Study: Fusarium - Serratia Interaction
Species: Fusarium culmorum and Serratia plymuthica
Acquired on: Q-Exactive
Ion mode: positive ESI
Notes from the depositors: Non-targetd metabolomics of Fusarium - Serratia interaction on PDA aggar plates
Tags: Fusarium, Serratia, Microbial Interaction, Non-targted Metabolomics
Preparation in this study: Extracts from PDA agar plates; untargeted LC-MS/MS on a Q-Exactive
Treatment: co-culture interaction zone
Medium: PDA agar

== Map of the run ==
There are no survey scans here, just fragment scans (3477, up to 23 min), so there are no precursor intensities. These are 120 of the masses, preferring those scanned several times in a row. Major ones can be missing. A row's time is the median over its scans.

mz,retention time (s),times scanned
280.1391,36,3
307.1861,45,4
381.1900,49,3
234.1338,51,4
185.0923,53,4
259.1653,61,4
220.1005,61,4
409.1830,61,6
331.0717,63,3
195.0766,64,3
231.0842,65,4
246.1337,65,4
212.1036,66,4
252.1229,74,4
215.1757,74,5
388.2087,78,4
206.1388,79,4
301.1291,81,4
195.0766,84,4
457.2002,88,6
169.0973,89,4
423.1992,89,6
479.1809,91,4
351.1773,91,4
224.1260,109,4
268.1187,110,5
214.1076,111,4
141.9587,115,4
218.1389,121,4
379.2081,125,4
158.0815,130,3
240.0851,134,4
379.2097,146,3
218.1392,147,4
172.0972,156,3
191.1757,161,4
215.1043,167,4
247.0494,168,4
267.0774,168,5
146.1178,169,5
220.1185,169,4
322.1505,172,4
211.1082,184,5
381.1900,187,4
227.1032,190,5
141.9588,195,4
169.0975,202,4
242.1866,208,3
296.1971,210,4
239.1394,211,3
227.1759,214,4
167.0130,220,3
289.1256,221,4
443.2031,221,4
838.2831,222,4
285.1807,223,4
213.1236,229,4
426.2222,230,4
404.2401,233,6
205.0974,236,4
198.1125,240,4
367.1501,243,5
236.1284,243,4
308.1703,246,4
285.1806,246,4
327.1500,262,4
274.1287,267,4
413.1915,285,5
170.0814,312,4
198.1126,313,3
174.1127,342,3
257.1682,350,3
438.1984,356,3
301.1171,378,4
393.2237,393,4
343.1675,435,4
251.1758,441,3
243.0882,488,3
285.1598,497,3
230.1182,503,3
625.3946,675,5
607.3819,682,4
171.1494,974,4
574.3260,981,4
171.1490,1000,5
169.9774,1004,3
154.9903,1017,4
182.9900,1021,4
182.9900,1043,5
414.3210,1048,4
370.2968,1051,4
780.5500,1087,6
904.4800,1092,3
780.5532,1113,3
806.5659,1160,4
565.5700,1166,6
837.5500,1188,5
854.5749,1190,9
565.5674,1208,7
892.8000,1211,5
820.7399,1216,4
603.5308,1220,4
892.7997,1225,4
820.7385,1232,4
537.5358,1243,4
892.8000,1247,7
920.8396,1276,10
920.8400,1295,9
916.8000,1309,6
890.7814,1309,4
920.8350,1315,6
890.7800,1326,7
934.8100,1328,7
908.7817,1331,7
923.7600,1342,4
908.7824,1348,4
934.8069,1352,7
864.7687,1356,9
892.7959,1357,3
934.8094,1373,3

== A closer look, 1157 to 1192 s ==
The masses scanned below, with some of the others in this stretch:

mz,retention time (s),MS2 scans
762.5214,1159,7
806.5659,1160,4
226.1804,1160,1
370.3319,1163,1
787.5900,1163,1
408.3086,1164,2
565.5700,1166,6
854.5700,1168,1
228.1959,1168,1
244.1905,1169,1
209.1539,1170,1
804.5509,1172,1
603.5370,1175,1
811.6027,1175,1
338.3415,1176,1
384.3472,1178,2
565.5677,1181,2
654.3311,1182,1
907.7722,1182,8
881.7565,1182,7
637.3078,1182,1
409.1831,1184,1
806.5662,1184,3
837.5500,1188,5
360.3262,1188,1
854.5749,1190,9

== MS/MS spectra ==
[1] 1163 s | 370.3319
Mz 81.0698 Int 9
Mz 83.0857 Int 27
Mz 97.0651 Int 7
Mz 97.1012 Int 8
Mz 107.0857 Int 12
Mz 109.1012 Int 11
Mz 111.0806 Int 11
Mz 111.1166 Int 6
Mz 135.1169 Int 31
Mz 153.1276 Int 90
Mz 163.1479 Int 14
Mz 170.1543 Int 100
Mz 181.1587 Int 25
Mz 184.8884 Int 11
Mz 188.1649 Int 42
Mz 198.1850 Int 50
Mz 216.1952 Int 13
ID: The ion is C22H44NO3+.
Assigned peaks:
- 216.1952 = C12H26NO2+
- 198.1850 = C12H24NO+
- 188.1649 = C10H22NO2+
- 181.1587 = C12H21O+
- 170.1543 = C10H20NO+
- 163.1479 = C12H19+
- 153.1276 = C10H17O+
- 135.1169 = C10H15+
- 111.1166 = C8H15+
- 111.0806 = C7H11O+
- 109.1012 = C8H13+
- 107.0857 = C8H11+
- 97.1012 = C7H13+
- 97.0651 = C6H9O+
- 83.0857 = C6H11+
- 81.0698 = C6H9+

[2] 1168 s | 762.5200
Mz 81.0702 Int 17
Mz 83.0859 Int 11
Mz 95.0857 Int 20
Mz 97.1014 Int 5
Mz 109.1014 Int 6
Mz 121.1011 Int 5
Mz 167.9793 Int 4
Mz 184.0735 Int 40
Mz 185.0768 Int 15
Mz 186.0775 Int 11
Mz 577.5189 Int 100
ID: Likely the lipid PS 34:2 (C40H74NO10P, [M+H]+). What was isolated is the M+2 isotope of that ion.

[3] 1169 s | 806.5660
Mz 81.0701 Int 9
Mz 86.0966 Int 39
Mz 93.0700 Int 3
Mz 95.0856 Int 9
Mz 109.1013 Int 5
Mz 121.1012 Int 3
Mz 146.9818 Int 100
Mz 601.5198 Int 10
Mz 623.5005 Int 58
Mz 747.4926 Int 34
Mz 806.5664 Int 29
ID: Ion C44H82NNaO8P+, likely [M+Na]+ of C44H82NO8P; structure open. Class: Glycerophospholipids.
Assigned peaks:
- 806.5664 = precursor
- 747.4926 = C41H73NaO8P+ loss of C3H9N
- 146.9818 = C2H5NaO4P+
- 109.1013 = C8H13+
- 95.0856 = C7H11+
- 86.0966 = C5H12N+
- 81.0701 = C6H9+

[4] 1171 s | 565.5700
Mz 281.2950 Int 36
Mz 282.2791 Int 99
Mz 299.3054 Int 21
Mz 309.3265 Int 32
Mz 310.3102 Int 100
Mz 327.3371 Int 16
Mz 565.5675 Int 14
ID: Tentatively N-[2-(hexadecanoylamino)ethyl]octadecanamide, CCCCCCCCCCCCCCCCCC(=O)NCCNC(=O)CCCCCCCCCCCCCCC or a related isomer (C36H72N2O2, [M+H]+).
Assigned peaks:
- 565.5675 = precursor
- 327.3371 = C20H43N2O+
- 310.3102 = C20H40NO+
- 309.3265 = C20H41N2+
- 299.3054 = C18H39N2O+
- 282.2791 = C18H36NO+
- 281.2950 = C18H37N2+

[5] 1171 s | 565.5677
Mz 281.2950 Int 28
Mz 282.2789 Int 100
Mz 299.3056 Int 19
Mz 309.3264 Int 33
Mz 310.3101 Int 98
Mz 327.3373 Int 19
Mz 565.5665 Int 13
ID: Tentatively N-[2-(hexadecanoylamino)ethyl]octadecanamide, CCCCCCCCCCCCCCCCCC(=O)NCCNC(=O)CCCCCCCCCCCCCCC or a related isomer (C36H72N2O2, [M+H]+).
Assigned peaks:
- 565.5665 = precursor
- 327.3373 = C20H43N2O+
- 310.3101 = C20H40NO+
- 309.3264 = C20H41N2+
- 299.3056 = C18H39N2O+
- 282.2789 = C18H36NO+
- 281.2950 = C18H37N2+

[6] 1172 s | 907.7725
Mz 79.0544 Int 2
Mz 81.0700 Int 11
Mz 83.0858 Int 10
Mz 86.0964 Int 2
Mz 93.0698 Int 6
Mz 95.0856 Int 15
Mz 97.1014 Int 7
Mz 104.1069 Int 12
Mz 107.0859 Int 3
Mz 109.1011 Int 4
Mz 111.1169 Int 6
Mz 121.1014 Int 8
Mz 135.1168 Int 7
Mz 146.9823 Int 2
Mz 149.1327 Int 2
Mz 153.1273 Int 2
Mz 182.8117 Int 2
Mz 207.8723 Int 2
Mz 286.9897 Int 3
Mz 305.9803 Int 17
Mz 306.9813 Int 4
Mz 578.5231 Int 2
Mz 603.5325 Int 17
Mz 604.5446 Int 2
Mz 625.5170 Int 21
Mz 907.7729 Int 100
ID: Ion formula probably C57H104NaO6+.
Assigned peaks:
- 907.7729 = precursor
- 153.1273 = C10H17O+
- 149.1327 = C11H17+
- 135.1168 = C10H15+
- 121.1014 = C9H13+
- 111.1169 = C8H15+
- 109.1011 = C8H13+
- 107.0859 = C8H11+
- 97.1014 = C7H13+
- 95.0856 = C7H11+
- 93.0698 = C7H9+
- 83.0858 = C6H11+
- 81.0700 = C6H9+
- 79.0544 = C6H7+

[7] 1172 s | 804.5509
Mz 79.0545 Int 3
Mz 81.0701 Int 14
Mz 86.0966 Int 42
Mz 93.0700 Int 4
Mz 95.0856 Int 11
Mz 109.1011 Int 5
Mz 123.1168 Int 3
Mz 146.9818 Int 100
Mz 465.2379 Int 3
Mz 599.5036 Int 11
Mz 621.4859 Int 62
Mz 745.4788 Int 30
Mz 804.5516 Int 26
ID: A weak lead: PC 36:4, C44H80NO8P, [M+Na]+.
Assigned peaks:
- 804.5516 = precursor
- 745.4788 = C41H71NaO8P+ loss of C3H9N
- 146.9818 = C2H5NaO4P+
- 109.1011 = C8H13+
- 95.0856 = C7H11+
- 93.0700 = C7H9+
- 86.0966 = C5H12N+
- 81.0701 = C6H9+

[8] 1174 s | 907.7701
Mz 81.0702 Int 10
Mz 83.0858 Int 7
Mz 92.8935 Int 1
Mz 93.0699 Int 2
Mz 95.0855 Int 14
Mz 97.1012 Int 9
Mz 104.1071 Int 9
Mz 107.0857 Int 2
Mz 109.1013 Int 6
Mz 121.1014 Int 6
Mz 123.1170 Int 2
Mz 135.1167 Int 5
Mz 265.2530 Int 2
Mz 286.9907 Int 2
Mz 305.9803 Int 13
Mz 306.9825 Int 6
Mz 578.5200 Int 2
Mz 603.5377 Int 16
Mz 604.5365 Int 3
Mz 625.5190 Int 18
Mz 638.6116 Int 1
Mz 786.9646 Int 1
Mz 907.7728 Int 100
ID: Ion formula probably C57H104NaO6+.
Assigned peaks:
- 907.7728 = precursor
- 603.5377 = C39H71O4+
- 265.2530 = C18H33O+
- 135.1167 = C10H15+
- 123.1170 = C9H15+
- 121.1014 = C9H13+
- 109.1013 = C8H13+
- 107.0857 = C8H11+
- 97.1012 = C7H13+
- 95.0855 = C7H11+
- 93.0699 = C7H9+
- 83.0858 = C6H11+
- 81.0702 = C6H9+

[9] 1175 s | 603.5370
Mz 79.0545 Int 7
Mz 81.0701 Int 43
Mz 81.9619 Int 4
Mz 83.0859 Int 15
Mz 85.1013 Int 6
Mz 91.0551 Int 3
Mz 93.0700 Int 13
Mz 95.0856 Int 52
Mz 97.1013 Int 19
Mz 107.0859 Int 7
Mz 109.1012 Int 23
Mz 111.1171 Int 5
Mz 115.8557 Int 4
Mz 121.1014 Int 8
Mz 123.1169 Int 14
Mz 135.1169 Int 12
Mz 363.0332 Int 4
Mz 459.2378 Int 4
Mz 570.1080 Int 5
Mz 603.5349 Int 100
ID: The ion is C39H71O4+.
Assigned peaks:
- 603.5349 = precursor
- 135.1169 = C10H15+
- 123.1169 = C9H15+
- 121.1014 = C9H13+
- 111.1171 = C8H15+
- 109.1012 = C8H13+
- 107.0859 = C8H11+
- 97.1013 = C7H13+
- 95.0856 = C7H11+
- 93.0700 = C7H9+
- 91.0551 = C7H7+
- 85.1013 = C6H13+
- 83.0859 = C6H11+
- 81.0701 = C6H9+
- 79.0545 = C6H7+

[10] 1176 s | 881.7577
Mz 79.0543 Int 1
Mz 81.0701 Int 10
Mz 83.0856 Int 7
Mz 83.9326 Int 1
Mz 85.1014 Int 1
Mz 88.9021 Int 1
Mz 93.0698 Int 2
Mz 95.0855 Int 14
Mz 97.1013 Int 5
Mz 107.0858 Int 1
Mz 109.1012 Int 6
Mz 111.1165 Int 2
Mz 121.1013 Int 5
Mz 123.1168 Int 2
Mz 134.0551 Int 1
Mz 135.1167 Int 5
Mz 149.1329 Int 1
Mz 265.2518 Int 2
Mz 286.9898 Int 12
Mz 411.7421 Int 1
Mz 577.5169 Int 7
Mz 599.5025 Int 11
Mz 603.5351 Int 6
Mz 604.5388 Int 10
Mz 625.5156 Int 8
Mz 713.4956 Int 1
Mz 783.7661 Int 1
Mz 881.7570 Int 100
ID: Ion C55H102NaO6+, likely [M+Na]+ of C55H102O6; structure open. This scan alone may not settle the call.
Assigned peaks:
- 881.7570 = precursor
- 625.5156 = C39H70NaO4+
- 149.1329 = C11H17+
- 135.1167 = C10H15+
- 123.1168 = C9H15+
- 121.1013 = C9H13+
- 111.1165 = C8H15+
- 109.1012 = C8H13+
- 107.0858 = C8H11+
- 97.1013 = C7H13+
- 95.0855 = C7H11+
- 93.0698 = C7H9+
- 85.1014 = C6H13+
- 83.0856 = C6H11+
- 81.0701 = C6H9+
- 79.0543 = C6H7+

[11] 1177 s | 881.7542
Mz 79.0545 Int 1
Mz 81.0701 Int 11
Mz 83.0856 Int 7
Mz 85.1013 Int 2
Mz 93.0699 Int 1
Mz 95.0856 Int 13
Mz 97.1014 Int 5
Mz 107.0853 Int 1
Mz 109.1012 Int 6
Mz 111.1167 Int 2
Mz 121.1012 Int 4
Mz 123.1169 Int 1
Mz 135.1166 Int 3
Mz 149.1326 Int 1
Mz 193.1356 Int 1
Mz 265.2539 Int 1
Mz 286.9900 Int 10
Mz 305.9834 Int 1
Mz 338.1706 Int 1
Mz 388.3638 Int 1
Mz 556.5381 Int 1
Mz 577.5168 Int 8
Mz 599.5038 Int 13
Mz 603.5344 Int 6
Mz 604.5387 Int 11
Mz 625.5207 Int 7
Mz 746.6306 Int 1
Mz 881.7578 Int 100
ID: Ion C55H102NaO6+, likely [M+Na]+ of C55H102O6; structure open. This scan alone may not settle the call.
Assigned peaks:
- 881.7578 = precursor
- 625.5207 = C39H70NaO4+
- 265.2539 = C18H33O+
- 149.1326 = C11H17+
- 135.1166 = C10H15+
- 123.1169 = C9H15+
- 121.1012 = C9H13+
- 111.1167 = C8H15+
- 109.1012 = C8H13+
- 107.0853 = C8H11+
- 97.1014 = C7H13+
- 95.0856 = C7H11+
- 93.0699 = C7H9+
- 85.1013 = C6H13+
- 83.0856 = C6H11+
- 81.0701 = C6H9+
- 79.0545 = C6H7+

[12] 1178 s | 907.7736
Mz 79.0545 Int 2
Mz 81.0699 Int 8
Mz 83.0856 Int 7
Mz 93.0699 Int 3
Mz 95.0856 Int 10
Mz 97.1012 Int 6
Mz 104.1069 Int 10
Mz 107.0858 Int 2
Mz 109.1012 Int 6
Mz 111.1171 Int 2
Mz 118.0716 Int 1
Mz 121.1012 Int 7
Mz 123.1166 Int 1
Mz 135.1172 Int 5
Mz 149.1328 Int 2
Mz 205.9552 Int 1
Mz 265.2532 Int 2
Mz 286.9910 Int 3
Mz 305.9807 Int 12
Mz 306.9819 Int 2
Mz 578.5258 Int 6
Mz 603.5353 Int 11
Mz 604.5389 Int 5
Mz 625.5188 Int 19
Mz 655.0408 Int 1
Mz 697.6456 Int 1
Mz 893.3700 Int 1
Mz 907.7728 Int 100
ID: Ion formula probably C57H104NaO6+. Class: Glycerolipids.
Assigned peaks:
- 907.7728 = precursor
- 697.6456 = C45H86NaO3+
- 265.2532 = C18H33O+
- 149.1328 = C11H17+
- 135.1172 = C10H15+
- 123.1166 = C9H15+
- 121.1012 = C9H13+
- 111.1171 = C8H15+
- 109.1012 = C8H13+
- 107.0858 = C8H11+
- 97.1012 = C7H13+
- 95.0856 = C7H11+
- 93.0699 = C7H9+
- 83.0856 = C6H11+
- 81.0699 = C6H9+
- 79.0545 = C6H7+

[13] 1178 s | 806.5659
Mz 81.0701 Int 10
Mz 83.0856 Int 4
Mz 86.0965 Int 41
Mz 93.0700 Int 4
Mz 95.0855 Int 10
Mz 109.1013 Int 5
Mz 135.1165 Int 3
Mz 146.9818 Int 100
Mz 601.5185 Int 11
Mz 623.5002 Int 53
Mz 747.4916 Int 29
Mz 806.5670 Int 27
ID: Ion C44H82NNaO8P+, likely [M+Na]+ of C44H82NO8P; structure open. Class: Glycerophospholipids.
Assigned peaks:
- 806.5670 = precursor
- 747.4916 = C41H73NaO8P+ loss of C3H9N
- 146.9818 = C2H5NaO4P+
- 109.1013 = C8H13+
- 95.0855 = C7H11+
- 86.0965 = C5H12N+
- 81.0701 = C6H9+

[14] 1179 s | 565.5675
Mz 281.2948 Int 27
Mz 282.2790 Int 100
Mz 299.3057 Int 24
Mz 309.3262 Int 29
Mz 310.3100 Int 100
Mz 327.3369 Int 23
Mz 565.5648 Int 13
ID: Tentatively N-[2-(hexadecanoylamino)ethyl]octadecanamide, CCCCCCCCCCCCCCCCCC(=O)NCCNC(=O)CCCCCCCCCCCCCCC or a related isomer (C36H72N2O2, [M+H]+). Class: Fatty Acyls.
Assigned peaks:
- 565.5648 = precursor
- 327.3369 = C20H43N2O+
- 310.3100 = C20H40NO+
- 309.3262 = C20H41N2+
- 299.3057 = C18H39N2O+
- 282.2790 = C18H36NO+
- 281.2948 = C18H37N2+

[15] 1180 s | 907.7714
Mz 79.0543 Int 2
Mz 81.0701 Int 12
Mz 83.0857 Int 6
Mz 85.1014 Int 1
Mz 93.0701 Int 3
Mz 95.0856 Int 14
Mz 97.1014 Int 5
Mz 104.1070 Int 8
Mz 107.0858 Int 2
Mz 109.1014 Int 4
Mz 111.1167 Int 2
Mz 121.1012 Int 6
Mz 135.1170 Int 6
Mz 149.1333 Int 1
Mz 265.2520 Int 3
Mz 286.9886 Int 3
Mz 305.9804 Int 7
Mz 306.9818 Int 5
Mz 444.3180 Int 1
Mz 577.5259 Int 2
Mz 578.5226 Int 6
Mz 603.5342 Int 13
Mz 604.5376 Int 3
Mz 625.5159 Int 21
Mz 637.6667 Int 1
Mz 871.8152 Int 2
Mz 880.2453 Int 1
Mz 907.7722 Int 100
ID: Ion formula probably C57H104NaO6+. Class: Glycerolipids.
Assigned peaks:
- 907.7722 = precursor
- 637.6667 = C46H85+
- 625.5159 = C39H70NaO4+
- 265.2520 = C18H33O+
- 149.1333 = C11H17+
- 135.1170 = C10H15+
- 121.1012 = C9H13+
- 111.1167 = C8H15+
- 109.1014 = C8H13+
- 107.0858 = C8H11+
- 97.1014 = C7H13+
- 95.0856 = C7H11+
- 93.0701 = C7H9+
- 85.1014 = C6H13+
- 83.0857 = C6H11+
- 81.0701 = C6H9+
- 79.0543 = C6H7+

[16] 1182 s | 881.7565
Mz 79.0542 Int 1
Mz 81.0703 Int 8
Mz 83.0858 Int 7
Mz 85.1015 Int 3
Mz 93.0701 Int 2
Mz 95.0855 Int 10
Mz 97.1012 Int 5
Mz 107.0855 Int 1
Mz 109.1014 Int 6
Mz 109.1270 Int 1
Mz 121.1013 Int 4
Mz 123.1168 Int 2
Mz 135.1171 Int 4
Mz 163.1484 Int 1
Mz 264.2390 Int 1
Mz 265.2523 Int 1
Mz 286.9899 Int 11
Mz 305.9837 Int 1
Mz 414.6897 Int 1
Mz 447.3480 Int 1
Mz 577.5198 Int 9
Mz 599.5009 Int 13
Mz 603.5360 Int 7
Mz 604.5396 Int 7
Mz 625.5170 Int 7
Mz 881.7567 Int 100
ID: Ion C55H102NaO6+, likely [M+Na]+ of C55H102O6; structure open. This scan alone may not settle the call.
Assigned peaks:
- 881.7567 = precursor
- 625.5170 = C39H70NaO4+
- 447.3480 = C28H47O4+
- 265.2523 = C18H33O+
- 163.1484 = C12H19+
- 135.1171 = C10H15+
- 123.1168 = C9H15+
- 121.1013 = C9H13+
- 109.1014 = C8H13+
- 107.0855 = C8H11+
- 97.1012 = C7H13+
- 95.0855 = C7H11+
- 93.0701 = C7H9+
- 85.1015 = C6H13+
- 83.0858 = C6H11+
- 81.0703 = C6H9+
- 79.0542 = C6H7+

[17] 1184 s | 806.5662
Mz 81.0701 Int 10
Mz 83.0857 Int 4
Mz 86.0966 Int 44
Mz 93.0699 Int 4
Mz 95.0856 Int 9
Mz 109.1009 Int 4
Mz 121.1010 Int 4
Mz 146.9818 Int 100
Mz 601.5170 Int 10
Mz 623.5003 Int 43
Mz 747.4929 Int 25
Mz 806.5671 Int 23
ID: Ion C44H82NNaO8P+, likely [M+Na]+ of C44H82NO8P; structure open.
Assigned peaks:
- 806.5671 = precursor
- 747.4929 = C41H73NaO8P+ loss of C3H9N
- 146.9818 = C2H5NaO4P+
- 95.0856 = C7H11+
- 86.0966 = C5H12N+
- 81.0701 = C6H9+

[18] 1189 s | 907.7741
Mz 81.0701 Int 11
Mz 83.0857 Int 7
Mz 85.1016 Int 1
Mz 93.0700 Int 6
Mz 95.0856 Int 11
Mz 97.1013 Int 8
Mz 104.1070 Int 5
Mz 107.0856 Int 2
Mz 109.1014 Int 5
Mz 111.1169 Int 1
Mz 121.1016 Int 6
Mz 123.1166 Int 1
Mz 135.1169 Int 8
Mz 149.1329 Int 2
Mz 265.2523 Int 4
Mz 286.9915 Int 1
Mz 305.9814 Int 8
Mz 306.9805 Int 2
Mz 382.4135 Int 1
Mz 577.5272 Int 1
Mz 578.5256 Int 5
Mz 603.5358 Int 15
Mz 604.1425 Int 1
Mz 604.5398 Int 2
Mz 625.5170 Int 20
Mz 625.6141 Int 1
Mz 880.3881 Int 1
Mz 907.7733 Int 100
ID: Ion formula probably C57H104NaO6+.
Assigned peaks:
- 907.7733 = precursor
- 625.6141 = C40H81O4+
- 265.2523 = C18H33O+
- 149.1329 = C11H17+
- 135.1169 = C10H15+
- 123.1166 = C9H15+
- 121.1016 = C9H13+
- 111.1169 = C8H15+
- 109.1014 = C8H13+
- 107.0856 = C8H11+
- 97.1013 = C7H13+
- 95.0856 = C7H11+
- 93.0700 = C7H9+
- 85.1016 = C6H13+
- 83.0857 = C6H11+
- 81.0701 = C6H9+

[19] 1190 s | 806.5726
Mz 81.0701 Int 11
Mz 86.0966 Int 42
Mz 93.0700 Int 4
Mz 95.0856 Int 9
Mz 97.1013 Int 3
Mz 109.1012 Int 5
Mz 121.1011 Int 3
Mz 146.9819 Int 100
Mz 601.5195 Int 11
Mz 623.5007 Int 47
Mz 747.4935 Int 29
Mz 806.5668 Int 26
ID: Ion formula probably C44H82NNaO8P+.
Assigned peaks:
- 806.5668 = precursor
- 747.4935 = C41H73NaO8P+ loss of C3H9N
- 146.9819 = C2H5NaO4P+
- 109.1012 = C8H13+
- 95.0856 = C7H11+
- 86.0966 = C5H12N+
- 81.0701 = C6H9+

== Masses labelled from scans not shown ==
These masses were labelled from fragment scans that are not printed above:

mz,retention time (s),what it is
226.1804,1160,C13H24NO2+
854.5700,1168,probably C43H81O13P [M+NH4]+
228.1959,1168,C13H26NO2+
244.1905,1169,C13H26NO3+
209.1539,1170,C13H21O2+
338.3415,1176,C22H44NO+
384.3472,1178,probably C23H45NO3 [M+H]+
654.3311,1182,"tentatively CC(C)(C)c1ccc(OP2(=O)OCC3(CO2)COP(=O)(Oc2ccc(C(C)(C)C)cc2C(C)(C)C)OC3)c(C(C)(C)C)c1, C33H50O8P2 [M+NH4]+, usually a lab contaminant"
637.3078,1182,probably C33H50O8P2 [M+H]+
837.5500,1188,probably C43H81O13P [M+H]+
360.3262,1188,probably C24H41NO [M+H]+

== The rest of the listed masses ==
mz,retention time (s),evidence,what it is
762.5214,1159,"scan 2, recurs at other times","perhaps an isotope peak of C40H75NO10P+ (perhaps background, or a peak's tail)"
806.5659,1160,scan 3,probably C44H82NO8P [M+Na]+
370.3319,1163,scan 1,C22H44NO3+
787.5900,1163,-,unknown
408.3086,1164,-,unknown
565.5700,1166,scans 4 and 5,"tentatively N-[2-(hexadecanoylamino)ethyl]octadecanamide or an isomer, C36H72N2O2 [M+H]+, usually a lab contaminant"
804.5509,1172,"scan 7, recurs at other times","tentatively PC 36:4, C44H80NO8P [M+Na]+ (perhaps background, or a peak's tail)"
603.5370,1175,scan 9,C39H71O4+
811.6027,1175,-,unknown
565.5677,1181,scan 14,"tentatively N-[2-(hexadecanoylamino)ethyl]octadecanamide or an isomer, C36H72N2O2 [M+H]+, usually a lab contaminant"
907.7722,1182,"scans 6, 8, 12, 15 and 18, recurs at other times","tentatively C57H104NaO6+ (perhaps background, or a peak's tail)"
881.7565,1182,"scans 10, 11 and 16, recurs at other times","probably C55H102O6 [M+Na]+ (perhaps background, or a peak's tail)"
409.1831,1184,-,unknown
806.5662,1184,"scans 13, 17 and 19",probably C44H82NO8P [M+Na]+
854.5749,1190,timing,probably [M+NH4]+ of the molecule that gives 837.5500 (C43H81O13P)

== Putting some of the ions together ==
- At 1188 s, 2 masses probably come from one molecule, C43H81O13P: 837.5500 [M+H]+ and 854.5749 [M+NH4]+.